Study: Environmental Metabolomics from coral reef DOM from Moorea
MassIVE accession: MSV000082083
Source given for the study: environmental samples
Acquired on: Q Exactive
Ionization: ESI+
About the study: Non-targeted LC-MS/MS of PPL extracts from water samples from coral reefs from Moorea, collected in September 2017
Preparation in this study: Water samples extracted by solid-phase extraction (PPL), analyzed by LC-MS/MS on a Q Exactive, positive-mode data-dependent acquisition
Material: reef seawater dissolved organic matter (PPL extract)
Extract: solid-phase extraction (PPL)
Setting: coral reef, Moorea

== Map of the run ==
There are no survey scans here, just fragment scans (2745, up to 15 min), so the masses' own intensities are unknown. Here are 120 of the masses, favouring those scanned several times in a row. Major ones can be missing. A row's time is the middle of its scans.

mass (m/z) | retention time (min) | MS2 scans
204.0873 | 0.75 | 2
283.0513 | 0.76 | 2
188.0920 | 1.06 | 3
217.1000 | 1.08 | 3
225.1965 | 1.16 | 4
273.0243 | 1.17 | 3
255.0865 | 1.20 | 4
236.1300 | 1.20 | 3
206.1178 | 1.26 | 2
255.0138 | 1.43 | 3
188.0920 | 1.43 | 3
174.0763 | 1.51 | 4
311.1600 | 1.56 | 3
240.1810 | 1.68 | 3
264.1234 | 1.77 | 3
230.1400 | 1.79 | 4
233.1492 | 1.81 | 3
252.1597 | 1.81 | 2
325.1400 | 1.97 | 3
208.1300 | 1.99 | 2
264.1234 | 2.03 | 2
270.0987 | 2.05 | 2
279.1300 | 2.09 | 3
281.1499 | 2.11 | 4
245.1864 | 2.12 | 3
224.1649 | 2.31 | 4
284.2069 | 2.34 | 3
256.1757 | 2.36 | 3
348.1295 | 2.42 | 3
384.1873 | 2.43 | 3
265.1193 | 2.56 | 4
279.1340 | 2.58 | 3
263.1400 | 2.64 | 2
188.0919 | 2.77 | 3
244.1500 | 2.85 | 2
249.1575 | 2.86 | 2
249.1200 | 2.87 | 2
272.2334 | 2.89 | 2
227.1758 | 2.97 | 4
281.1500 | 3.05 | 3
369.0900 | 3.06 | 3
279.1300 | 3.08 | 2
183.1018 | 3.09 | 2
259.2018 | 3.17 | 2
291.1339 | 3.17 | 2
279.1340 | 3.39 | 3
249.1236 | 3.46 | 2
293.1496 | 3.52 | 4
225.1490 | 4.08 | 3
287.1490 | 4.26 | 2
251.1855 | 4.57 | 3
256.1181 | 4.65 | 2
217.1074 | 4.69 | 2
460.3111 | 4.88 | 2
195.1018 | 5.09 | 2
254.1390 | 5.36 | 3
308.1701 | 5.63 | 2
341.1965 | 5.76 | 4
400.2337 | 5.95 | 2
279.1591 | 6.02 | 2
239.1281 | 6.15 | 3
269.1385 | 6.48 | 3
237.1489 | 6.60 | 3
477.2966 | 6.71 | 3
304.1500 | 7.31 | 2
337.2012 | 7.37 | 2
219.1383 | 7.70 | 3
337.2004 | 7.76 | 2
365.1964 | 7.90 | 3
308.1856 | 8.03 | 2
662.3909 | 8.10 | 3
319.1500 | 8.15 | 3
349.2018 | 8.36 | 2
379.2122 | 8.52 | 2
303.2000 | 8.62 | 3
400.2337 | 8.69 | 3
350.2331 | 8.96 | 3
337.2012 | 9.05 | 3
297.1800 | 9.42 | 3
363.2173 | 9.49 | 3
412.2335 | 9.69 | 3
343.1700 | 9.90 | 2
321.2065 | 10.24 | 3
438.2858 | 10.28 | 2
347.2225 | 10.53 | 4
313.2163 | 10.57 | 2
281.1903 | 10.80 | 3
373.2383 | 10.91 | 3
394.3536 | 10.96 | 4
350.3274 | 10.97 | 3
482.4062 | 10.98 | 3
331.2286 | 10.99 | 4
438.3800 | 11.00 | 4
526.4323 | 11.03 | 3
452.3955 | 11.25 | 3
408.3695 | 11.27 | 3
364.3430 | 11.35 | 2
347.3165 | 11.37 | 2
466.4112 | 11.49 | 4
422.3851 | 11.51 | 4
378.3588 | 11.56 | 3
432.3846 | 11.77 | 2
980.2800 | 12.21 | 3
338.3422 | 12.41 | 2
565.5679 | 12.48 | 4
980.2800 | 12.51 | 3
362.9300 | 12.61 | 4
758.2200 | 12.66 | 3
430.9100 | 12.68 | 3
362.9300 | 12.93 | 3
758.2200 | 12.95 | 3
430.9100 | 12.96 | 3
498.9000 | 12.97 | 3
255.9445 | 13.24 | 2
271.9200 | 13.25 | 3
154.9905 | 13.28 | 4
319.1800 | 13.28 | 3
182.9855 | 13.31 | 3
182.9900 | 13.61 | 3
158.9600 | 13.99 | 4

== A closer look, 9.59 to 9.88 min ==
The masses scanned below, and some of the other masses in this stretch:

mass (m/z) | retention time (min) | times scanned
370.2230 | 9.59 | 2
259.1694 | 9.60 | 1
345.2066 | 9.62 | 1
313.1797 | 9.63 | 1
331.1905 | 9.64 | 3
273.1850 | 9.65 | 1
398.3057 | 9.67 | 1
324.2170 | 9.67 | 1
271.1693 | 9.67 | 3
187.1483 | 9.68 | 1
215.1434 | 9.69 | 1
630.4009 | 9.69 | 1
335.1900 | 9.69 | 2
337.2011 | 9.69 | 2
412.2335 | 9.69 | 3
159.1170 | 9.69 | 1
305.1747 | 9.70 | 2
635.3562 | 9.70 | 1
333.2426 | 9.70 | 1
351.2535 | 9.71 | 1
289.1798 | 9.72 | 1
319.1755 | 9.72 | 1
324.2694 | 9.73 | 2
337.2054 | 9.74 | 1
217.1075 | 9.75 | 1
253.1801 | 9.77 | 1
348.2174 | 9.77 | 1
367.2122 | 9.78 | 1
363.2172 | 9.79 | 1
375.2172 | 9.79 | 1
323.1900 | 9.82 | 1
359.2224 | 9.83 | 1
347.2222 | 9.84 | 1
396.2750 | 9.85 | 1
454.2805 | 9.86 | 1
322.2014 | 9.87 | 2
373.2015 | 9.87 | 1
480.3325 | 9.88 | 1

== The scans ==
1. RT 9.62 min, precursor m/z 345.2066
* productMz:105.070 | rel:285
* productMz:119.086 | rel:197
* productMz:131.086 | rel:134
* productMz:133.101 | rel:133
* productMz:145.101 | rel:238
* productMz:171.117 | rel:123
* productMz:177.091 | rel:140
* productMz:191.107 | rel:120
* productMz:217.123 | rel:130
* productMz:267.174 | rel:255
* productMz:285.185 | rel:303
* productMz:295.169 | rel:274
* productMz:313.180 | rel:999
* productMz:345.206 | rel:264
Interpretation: Ion formula C21H29O4+; adduct and structure open.
Peak assignments:
  m/z 345.206 precursor
  m/z 313.180 C20H25O3+
  m/z 295.169 C20H23O2+
  m/z 285.185 C19H25O2+
  m/z 267.174 C19H23O+
  m/z 217.123 C14H17O2+
  m/z 191.107 C12H15O2+
  m/z 177.091 C11H13O2+
  m/z 171.117 C13H15+
  m/z 133.101 C10H13+
  m/z 119.086 C9H11+
  m/z 105.070 C8H9+

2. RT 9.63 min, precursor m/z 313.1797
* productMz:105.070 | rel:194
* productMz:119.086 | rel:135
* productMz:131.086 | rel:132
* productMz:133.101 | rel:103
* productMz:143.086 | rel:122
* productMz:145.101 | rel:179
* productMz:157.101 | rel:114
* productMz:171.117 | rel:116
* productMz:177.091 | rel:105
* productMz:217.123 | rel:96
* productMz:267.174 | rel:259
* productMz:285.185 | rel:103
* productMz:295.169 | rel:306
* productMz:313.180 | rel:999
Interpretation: Ion formula C20H25O3+; adduct and structure open.
Peak assignments:
  m/z 313.180 precursor
  m/z 295.169 C20H23O2+
  m/z 285.185 C19H25O2+
  m/z 267.174 C19H23O+
  m/z 217.123 C14H17O2+
  m/z 177.091 C11H13O2+
  m/z 171.117 C13H15+
  m/z 157.101 C12H13+
  m/z 143.086 C11H11+
  m/z 133.101 C10H13+
  m/z 119.086 C9H11+
  m/z 105.070 C8H9+

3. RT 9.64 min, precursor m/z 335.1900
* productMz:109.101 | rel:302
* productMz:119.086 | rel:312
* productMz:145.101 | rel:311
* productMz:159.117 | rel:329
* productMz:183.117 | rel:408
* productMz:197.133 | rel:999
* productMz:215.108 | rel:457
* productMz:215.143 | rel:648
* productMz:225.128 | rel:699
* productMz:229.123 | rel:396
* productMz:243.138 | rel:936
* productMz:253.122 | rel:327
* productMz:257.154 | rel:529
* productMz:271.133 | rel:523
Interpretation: Likely calcium adduct ion: CaC18H31O3+.

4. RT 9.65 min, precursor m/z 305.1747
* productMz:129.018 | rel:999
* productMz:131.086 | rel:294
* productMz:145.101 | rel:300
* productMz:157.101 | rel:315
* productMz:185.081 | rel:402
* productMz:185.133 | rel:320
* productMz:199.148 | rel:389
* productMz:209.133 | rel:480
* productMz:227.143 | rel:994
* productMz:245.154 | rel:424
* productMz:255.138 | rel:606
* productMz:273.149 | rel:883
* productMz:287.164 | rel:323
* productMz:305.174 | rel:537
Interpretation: Ion formula C18H25O4+; adduct and structure open.
Peak assignments:
  m/z 305.174 precursor
  m/z 287.164 C18H23O3+
  m/z 273.149 C17H21O3+
  m/z 255.138 C17H19O2+
  m/z 245.154 C16H21O2+
  m/z 227.143 C16H19O+
  m/z 209.133 C16H17+
  m/z 199.148 C15H19+
  m/z 185.133 C14H17+
  m/z 185.081 C9H13O4+
  m/z 157.101 C12H13+
  m/z 129.018 C5H5O4+

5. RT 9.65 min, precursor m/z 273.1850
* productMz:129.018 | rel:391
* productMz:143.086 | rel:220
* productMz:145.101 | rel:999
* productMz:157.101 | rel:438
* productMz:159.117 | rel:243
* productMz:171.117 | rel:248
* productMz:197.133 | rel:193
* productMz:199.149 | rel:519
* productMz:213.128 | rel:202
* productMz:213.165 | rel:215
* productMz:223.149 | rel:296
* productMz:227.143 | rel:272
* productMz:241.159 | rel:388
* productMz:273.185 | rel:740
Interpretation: Ion formula C18H25O2+; adduct and structure open.
Peak assignments:
  m/z 273.185 precursor
  m/z 241.159 C17H21O+
  m/z 227.143 C16H19O+
  m/z 223.149 C17H19+
  m/z 213.165 C16H21+
  m/z 213.128 C15H17O+
  m/z 199.149 C15H19+
  m/z 197.133 C15H17+
  m/z 171.117 C13H15+
  m/z 159.117 C12H15+
  m/z 157.101 C12H13+
  m/z 143.086 C11H11+

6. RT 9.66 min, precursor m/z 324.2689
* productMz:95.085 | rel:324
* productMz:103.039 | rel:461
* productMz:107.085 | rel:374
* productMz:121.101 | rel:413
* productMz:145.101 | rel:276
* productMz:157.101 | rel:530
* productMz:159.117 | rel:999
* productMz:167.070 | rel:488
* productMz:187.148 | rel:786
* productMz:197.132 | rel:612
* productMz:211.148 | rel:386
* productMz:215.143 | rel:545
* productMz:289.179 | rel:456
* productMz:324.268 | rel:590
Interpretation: Tentative formulas, best first: C23H34N+ 0.67. Assuming C23H34N+: assigned ions: 211.148 C16H19+, 197.132 C15H17+, 187.148 C14H19+, 159.117 C12H15+, 157.101 C12H13+, 121.101 C9H13+, 107.085 C8H11+, 95.085 C7H11+. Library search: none.

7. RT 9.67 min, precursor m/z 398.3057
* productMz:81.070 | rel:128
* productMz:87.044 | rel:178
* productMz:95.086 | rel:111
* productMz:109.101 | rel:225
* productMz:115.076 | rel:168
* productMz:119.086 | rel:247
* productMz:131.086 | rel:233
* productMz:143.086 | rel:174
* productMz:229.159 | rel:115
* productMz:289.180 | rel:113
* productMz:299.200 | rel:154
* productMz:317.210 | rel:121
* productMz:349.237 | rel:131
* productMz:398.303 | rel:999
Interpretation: Low-mass fragments fit 143.086 C11H11+, 119.086 C9H11+, 115.076 C6H11O2+, 109.101 C8H13+, 95.086 C7H11+, 87.044 C4H7O2+, 81.070 C6H9+. Tentative formulas, best first: C26H40NO2+ 0.40. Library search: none.

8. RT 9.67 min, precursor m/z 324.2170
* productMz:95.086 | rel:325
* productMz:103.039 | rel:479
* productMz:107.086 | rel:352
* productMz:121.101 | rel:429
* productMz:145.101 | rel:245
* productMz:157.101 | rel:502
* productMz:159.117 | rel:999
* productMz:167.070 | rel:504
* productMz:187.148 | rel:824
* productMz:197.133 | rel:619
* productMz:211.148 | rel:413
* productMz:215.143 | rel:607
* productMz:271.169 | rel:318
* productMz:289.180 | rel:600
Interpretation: Ion formula C18H30NO4+; adduct and structure open.
Peak assignments:
  m/z 289.180 C18H25O3+
  m/z 271.169 C18H23O2+
  m/z 215.143 C15H19O+
  m/z 211.148 C16H19+
  m/z 197.133 C15H17+
  m/z 187.148 C14H19+
  m/z 167.070 C9H11O3+
  m/z 159.117 C12H15+
  m/z 157.101 C12H13+
  m/z 121.101 C9H13+
  m/z 107.086 C8H11+
  m/z 103.039 C4H7O3+
  m/z 95.086 C7H11+

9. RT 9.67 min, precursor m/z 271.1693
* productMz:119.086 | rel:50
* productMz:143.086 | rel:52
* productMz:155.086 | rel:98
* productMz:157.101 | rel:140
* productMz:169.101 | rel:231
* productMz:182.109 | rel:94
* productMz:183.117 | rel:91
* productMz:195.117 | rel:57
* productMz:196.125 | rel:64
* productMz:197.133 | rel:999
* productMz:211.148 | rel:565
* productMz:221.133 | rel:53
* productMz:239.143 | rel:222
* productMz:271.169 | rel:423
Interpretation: Ion formula C18H23O2+; adduct and structure open.
Peak assignments:
  m/z 271.169 precursor
  m/z 239.143 C17H19O+
  m/z 221.133 C17H17+
  m/z 211.148 C16H19+
  m/z 197.133 C15H17+
  m/z 195.117 C15H15+
  m/z 183.117 C14H15+
  m/z 169.101 C13H13+
  m/z 157.101 C12H13+
  m/z 155.086 C12H11+
  m/z 143.086 C11H11+
  m/z 119.086 C9H11+

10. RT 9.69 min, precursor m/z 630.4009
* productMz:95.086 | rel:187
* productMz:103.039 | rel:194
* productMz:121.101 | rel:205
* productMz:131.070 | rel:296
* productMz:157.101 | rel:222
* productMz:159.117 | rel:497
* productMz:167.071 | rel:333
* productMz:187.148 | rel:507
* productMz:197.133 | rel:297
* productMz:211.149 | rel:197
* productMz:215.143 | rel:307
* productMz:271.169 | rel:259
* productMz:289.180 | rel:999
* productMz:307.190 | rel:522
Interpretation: Ion formula probably C36H56NO8+.
Peak assignments:
  m/z 307.190 C18H27O4+
  m/z 289.180 C18H25O3+
  m/z 271.169 C18H23O2+
  m/z 215.143 C15H19O+
  m/z 211.149 C16H19+
  m/z 197.133 C15H17+
  m/z 187.148 C14H19+
  m/z 167.071 C9H11O3+
  m/z 159.117 C12H15+
  m/z 157.101 C12H13+
  m/z 131.070 C6H11O3+
  m/z 121.101 C9H13+
  m/z 103.039 C4H7O3+
  m/z 95.086 C7H11+

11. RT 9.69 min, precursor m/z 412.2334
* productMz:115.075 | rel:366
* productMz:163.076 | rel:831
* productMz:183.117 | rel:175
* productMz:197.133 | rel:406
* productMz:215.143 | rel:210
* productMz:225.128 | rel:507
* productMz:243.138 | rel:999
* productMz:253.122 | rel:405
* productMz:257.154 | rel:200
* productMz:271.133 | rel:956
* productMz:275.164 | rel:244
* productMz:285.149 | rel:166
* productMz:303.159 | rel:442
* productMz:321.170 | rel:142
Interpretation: C21H34NO7+; most likely C21H30O7 as [M+NH4]+. No structure assigned.
Peak assignments:
  m/z 321.170 C18H25O5+
  m/z 303.159 C18H23O4+
  m/z 285.149 C18H21O3+
  m/z 275.164 C17H23O3+
  m/z 225.128 C16H17O+
  m/z 215.143 C15H19O+
  m/z 197.133 C15H17+
  m/z 183.117 C14H15+
  m/z 163.076 C10H11O2+
  m/z 115.075 C6H11O2+

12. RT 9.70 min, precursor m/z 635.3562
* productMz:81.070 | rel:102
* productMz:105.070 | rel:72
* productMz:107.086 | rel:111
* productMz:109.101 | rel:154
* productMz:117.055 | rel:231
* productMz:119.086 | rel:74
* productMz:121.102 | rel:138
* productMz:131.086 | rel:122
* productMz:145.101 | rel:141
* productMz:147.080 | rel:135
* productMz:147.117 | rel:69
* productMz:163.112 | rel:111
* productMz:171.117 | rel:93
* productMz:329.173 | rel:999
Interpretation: Low-mass fragments fit 171.117 C13H15+, 163.112 C11H15O+, 147.117 C11H15+, 147.080 C10H11O+, 121.102 C9H13+, 119.086 C9H11+, 117.055 C5H9O3+, 109.101 C8H13+, 107.086 C8H11+, 105.070 C8H9+, 81.070 C6H9+. Tentative formulas, best first: C31H56O11P+ 0.41; C36H52NaO8+ 0.15. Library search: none.

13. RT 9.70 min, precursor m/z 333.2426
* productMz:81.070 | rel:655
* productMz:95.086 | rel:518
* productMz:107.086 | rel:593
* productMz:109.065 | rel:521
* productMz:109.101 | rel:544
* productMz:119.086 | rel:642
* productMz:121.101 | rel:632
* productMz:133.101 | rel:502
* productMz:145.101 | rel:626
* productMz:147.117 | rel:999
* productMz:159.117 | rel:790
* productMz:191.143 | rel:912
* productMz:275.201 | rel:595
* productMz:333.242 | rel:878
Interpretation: Ion formula C21H33O3+; adduct and structure open.
Peak assignments:
  m/z 333.242 precursor
  m/z 275.201 C18H27O2+
  m/z 191.143 C13H19O+
  m/z 159.117 C12H15+
  m/z 147.117 C11H15+
  m/z 133.101 C10H13+
  m/z 121.101 C9H13+
  m/z 119.086 C9H11+
  m/z 109.101 C8H13+
  m/z 109.065 C7H9O+
  m/z 107.086 C8H11+
  m/z 95.086 C7H11+
  m/z 81.070 C6H9+

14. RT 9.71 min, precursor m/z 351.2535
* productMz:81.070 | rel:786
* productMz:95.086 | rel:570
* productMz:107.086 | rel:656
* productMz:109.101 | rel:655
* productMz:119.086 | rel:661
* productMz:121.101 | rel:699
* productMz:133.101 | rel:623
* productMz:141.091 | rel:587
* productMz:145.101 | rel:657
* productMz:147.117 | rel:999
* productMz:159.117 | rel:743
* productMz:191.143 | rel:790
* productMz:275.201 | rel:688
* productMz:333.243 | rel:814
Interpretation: C21H35O4+; most likely C21H34O4 as [M+H]+. No structure assigned.
Peak assignments:
  m/z 333.243 C21H33O3+
  m/z 275.201 C18H27O2+
  m/z 191.143 C13H19O+
  m/z 159.117 C12H15+
  m/z 147.117 C11H15+
  m/z 141.091 C8H13O2+
  m/z 133.101 C10H13+
  m/z 121.101 C9H13+
  m/z 119.086 C9H11+
  m/z 109.101 C8H13+
  m/z 107.086 C8H11+
  m/z 95.086 C7H11+
  m/z 81.070 C6H9+

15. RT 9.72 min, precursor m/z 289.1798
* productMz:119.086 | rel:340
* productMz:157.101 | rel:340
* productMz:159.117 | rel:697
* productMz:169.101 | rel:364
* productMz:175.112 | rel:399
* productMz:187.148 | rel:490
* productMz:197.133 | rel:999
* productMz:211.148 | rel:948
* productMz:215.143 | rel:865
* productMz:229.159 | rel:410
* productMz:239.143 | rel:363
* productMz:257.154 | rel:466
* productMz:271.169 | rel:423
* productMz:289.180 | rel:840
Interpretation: Ion formula C18H25O3+; adduct and structure open.
Peak assignments:
  m/z 289.180 precursor
  m/z 271.169 C18H23O2+
  m/z 257.154 C17H21O2+
  m/z 239.143 C17H19O+
  m/z 229.159 C16H21O+
  m/z 215.143 C15H19O+
  m/z 211.148 C16H19+
  m/z 197.133 C15H17+
  m/z 187.148 C14H19+
  m/z 175.112 C12H15O+
  m/z 169.101 C13H13+
  m/z 159.117 C12H15+
  m/z 157.101 C12H13+
  m/z 119.086 C9H11+

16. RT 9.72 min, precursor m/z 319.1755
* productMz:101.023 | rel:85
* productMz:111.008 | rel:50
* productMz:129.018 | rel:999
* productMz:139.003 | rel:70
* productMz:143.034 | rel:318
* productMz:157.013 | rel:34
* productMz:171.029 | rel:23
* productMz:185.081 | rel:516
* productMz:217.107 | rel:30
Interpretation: C15H27O7+; most likely C15H26O7 as [M+H]+. No structure assigned. Likely class: Carboxylic acids and derivatives.
Peak assignments:
  m/z 185.081 C9H13O4+
  m/z 143.034 C6H7O4+
  m/z 129.018 C5H5O4+
  m/z 111.008 C5H3O3+
  m/z 101.023 C4H5O3+
Structure candidates for C15H26O7 [M+H]+, most likely first:
  CCCCOC(=O)CC(O)(CC(=O)OCCCC)C(=O)OC (in silico) (0.12)
  CCCCOC(=O)CC(O)(CC(=O)OC)C(=O)OCCCC (in silico) (0.07)
  CCCCOC(CC(=O)OC)(CC(=O)OCCC)C(=O)OC (0.03)
  something else (0.78)

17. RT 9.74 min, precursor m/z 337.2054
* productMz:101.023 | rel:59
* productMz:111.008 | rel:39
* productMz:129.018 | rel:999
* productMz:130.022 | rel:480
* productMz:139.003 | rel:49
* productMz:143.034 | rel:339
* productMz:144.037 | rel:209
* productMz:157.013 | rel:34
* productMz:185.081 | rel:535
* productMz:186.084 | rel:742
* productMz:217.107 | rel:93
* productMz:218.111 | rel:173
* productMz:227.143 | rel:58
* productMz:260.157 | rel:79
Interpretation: Ion formula C15H30NO7+; adduct and structure open. What was isolated is the M+1 isotope of that ion.

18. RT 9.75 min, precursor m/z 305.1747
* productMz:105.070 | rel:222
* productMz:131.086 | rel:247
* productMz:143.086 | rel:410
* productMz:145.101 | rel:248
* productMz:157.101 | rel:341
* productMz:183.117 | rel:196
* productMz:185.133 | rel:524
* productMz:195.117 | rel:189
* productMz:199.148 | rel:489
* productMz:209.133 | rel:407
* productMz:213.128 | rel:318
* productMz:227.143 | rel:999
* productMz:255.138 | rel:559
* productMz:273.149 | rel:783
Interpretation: Ion formula C18H25O4+; adduct and structure open.
Peak assignments:
  m/z 273.149 C17H21O3+
  m/z 255.138 C17H19O2+
  m/z 227.143 C16H19O+
  m/z 213.128 C15H17O+
  m/z 209.133 C16H17+
  m/z 199.148 C15H19+
  m/z 195.117 C15H15+
  m/z 185.133 C14H17+
  m/z 183.117 C14H15+
  m/z 157.101 C12H13+
  m/z 143.086 C11H11+
  m/z 105.070 C8H9+

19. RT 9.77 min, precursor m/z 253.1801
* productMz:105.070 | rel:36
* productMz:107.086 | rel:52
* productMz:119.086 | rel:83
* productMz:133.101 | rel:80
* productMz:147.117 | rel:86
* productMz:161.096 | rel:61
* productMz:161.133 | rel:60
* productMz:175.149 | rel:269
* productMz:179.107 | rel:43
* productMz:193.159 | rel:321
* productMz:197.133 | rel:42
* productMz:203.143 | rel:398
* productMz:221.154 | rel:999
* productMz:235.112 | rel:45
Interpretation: Ion formula C15H25O3+; adduct and structure open.
Peak assignments:
  m/z 221.154 C14H21O2+
  m/z 203.143 C14H19O+
  m/z 193.159 C13H21O+
  m/z 179.107 C11H15O2+
  m/z 175.149 C13H19+
  m/z 161.133 C12H17+
  m/z 147.117 C11H15+
  m/z 133.101 C10H13+
  m/z 119.086 C9H11+
  m/z 107.086 C8H11+

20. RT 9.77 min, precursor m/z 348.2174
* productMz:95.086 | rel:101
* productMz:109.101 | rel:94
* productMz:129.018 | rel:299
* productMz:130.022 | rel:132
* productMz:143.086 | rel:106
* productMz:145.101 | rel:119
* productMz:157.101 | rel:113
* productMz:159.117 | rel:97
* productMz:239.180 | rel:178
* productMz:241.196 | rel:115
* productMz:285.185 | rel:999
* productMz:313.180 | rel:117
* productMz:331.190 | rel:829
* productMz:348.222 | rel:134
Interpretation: C20H30NO4+; most likely C20H26O4 as [M+NH4]+. No structure assigned.
Peak assignments:
  m/z 331.190 C20H27O4+
  m/z 313.180 C20H25O3+
  m/z 285.185 C19H25O2+
  m/z 241.196 C18H25+
  m/z 239.180 C18H23+
  m/z 159.117 C12H15+
  m/z 157.101 C12H13+
  m/z 143.086 C11H11+
  m/z 129.018 C5H5O4+
  m/z 109.101 C8H13+
  m/z 95.086 C7H11+

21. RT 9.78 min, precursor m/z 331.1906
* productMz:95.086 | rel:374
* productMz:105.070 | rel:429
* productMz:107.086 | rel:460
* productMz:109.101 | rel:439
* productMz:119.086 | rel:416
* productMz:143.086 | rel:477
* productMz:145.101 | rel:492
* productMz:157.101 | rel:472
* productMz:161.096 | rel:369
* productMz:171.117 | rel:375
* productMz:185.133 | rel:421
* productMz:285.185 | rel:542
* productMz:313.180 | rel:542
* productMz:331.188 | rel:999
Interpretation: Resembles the [M+H-H2O]+ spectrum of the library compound (CC1(C(=O)O)CCCC2(C)C1CCC13CC(CCC21)C1(CO)OC31, m/z 317.2111); the precursor differs by +O -H2. (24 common, 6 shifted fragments) Ion formula C20H27O4+. The link is tentative.
Peak assignments:
  m/z 331.188 precursor
  m/z 313.180 C20H25O3+
  m/z 285.185 C19H25O2+
  m/z 185.133 C14H17+
  m/z 171.117 C13H15+
  m/z 161.096 C11H13O+
  m/z 157.101 C12H13+
  m/z 143.086 C11H11+
  m/z 119.086 C9H11+
  m/z 109.101 C8H13+
  m/z 107.086 C8H11+
  m/z 105.070 C8H9+
  m/z 95.086 C7H11+

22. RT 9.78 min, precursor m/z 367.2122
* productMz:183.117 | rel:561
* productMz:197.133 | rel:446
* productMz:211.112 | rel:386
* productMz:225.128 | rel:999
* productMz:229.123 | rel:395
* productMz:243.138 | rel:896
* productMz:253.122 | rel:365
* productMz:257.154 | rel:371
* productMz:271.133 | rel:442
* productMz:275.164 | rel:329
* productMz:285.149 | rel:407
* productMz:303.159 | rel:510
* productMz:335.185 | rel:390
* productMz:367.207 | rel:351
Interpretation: C20H31O6+; most likely C20H30O6 as [M+H]+. No structure assigned.
Peak assignments:
  m/z 335.185 C19H27O5+
  m/z 303.159 C18H23O4+
  m/z 285.149 C18H21O3+
  m/z 275.164 C17H23O3+
  m/z 271.133 C17H19O3+
  m/z 257.154 C17H21O2+
  m/z 253.122 C17H17O2+
  m/z 197.133 C15H17+
  m/z 183.117 C14H15+

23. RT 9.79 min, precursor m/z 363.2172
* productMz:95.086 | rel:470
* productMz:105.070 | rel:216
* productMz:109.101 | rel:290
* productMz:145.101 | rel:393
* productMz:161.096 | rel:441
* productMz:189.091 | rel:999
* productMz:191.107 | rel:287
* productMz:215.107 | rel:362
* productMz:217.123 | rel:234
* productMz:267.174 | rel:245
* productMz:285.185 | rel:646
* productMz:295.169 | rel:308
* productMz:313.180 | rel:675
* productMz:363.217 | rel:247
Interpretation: C21H31O5+; most likely C21H30O5 as [M+H]+. No structure assigned.
Peak assignments:
  m/z 363.217 precursor
  m/z 313.180 C20H25O3+
  m/z 295.169 C20H23O2+
  m/z 285.185 C19H25O2+
  m/z 267.174 C19H23O+
  m/z 217.123 C14H17O2+
  m/z 215.107 C14H15O2+
  m/z 191.107 C12H15O2+
  m/z 189.091 C12H13O2+
  m/z 161.096 C11H13O+
  m/z 109.101 C8H13+
  m/z 105.070 C8H9+
  m/z 95.086 C7H11+

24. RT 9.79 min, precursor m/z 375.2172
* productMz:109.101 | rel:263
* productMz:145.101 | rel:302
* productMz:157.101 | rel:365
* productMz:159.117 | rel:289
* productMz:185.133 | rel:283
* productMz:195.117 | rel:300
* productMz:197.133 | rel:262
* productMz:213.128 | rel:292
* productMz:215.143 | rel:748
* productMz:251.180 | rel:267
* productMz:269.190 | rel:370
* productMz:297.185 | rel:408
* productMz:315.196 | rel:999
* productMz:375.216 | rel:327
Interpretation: Ion formula C22H31O5+; adduct and structure open.
Peak assignments:
  m/z 375.216 precursor
  m/z 315.196 C20H27O3+
  m/z 297.185 C20H25O2+
  m/z 269.190 C19H25O+
  m/z 251.180 C19H23+
  m/z 215.143 C15H19O+
  m/z 213.128 C15H17O+
  m/z 197.133 C15H17+
  m/z 195.117 C15H15+
  m/z 185.133 C14H17+
  m/z 159.117 C12H15+
  m/z 157.101 C12H13+
  m/z 109.101 C8H13+

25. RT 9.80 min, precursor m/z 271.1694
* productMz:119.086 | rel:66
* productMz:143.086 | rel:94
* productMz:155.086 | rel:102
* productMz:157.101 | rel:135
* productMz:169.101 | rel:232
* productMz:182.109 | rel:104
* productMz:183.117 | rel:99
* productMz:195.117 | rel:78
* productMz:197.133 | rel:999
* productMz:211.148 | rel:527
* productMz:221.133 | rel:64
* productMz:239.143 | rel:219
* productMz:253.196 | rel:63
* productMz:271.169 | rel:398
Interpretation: Ion formula C18H23O2+; adduct and structure open.
Peak assignments:
  m/z 271.169 precursor
  m/z 239.143 C17H19O+
  m/z 221.133 C17H17+
  m/z 211.148 C16H19+
  m/z 197.133 C15H17+
  m/z 195.117 C15H15+
  m/z 183.117 C14H15+
  m/z 182.109 C14H14+•
  m/z 169.101 C13H13+
  m/z 157.101 C12H13+
  m/z 155.086 C12H11+
  m/z 143.086 C11H11+
  m/z 119.086 C9H11+

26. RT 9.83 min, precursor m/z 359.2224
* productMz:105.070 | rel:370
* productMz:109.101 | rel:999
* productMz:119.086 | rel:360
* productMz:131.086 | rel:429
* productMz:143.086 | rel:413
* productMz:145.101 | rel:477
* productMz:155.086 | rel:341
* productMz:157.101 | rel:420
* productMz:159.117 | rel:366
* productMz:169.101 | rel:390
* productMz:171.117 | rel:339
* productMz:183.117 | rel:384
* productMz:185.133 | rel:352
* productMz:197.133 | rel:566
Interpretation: Ion formula C22H31O4+; adduct and structure open.
Peak assignments:
  m/z 197.133 C15H17+
  m/z 185.133 C14H17+
  m/z 183.117 C14H15+
  m/z 171.117 C13H15+
  m/z 169.101 C13H13+
  m/z 159.117 C12H15+
  m/z 157.101 C12H13+
  m/z 155.086 C12H11+
  m/z 143.086 C11H11+
  m/z 119.086 C9H11+
  m/z 109.101 C8H13+
  m/z 105.070 C8H9+

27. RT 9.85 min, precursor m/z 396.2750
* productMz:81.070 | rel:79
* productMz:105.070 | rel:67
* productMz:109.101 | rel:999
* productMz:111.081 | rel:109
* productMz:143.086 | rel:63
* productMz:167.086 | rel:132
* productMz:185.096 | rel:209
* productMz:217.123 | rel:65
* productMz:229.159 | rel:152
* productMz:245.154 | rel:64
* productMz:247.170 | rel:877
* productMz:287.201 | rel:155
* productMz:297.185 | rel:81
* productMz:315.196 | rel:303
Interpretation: C22H38NO5+; most likely C22H34O5 as [M+NH4]+. No structure assigned.
Peak assignments:
  m/z 315.196 C20H27O3+
  m/z 297.185 C20H25O2+
  m/z 287.201 C19H27O2+
  m/z 247.170 C16H23O2+
  m/z 217.123 C14H17O2+
  m/z 185.096 C13H13O+
  m/z 167.086 C13H11+
  m/z 143.086 C11H11+
  m/z 111.081 C7H11O+
  m/z 109.101 C8H13+
  m/z 105.070 C8H9+
  m/z 81.070 C6H9+

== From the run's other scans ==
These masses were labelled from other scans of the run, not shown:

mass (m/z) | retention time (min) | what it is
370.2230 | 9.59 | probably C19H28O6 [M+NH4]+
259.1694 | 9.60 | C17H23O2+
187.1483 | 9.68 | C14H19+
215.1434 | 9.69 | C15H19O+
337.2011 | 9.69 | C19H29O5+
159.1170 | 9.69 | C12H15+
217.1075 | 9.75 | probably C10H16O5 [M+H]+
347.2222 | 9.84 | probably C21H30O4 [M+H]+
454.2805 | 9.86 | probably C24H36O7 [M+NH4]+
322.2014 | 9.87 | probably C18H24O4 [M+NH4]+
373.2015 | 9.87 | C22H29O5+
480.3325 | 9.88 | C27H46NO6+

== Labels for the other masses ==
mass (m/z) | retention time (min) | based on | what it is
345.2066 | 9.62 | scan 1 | C21H29O4+
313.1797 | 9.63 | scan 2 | C20H25O3+
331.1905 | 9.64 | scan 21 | C20H27O4+
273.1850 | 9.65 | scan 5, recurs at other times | C18H25O2+ (perhaps background, or a peak's tail)
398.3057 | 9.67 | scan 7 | not assigned
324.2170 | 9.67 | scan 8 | C18H30NO4+
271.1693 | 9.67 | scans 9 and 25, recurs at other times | C18H23O2+ (perhaps background, or a peak's tail)
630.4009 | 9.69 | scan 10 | tentatively C36H56NO8+
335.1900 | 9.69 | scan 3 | probably a calcium adduct ion
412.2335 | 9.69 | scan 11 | probably C21H30O7 [M+NH4]+
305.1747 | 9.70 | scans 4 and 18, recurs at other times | C18H25O4+ (perhaps background, or a peak's tail)
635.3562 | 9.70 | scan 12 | not assigned
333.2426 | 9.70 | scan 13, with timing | probably [M+H-H2O]+ of the molecule that gives 351.2535 (C21H34O4)
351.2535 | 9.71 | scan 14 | probably C21H34O4 [M+H]+
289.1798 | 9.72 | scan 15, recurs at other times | C18H25O3+ (perhaps background, or a peak's tail)
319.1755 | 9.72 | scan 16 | probably C15H26O7 [M+H]+
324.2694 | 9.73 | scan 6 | not assigned
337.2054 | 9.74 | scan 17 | perhaps an isotope peak of C15H30NO7+
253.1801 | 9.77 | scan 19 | C15H25O3+
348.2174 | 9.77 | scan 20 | probably C20H26O4 [M+NH4]+
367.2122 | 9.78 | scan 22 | probably C20H30O6 [M+H]+
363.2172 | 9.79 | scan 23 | probably C21H30O5 [M+H]+
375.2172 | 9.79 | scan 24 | C22H31O5+
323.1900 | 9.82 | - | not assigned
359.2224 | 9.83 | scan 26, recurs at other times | C22H31O4+ (perhaps background, or a peak's tail)
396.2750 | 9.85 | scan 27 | probably C22H34O5 [M+NH4]+

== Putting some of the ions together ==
- At 9.71 min, 2 masses probably come from one molecule, C21H34O4: 351.2535 [M+H]+ and 333.2426 [M+H-H2O]+.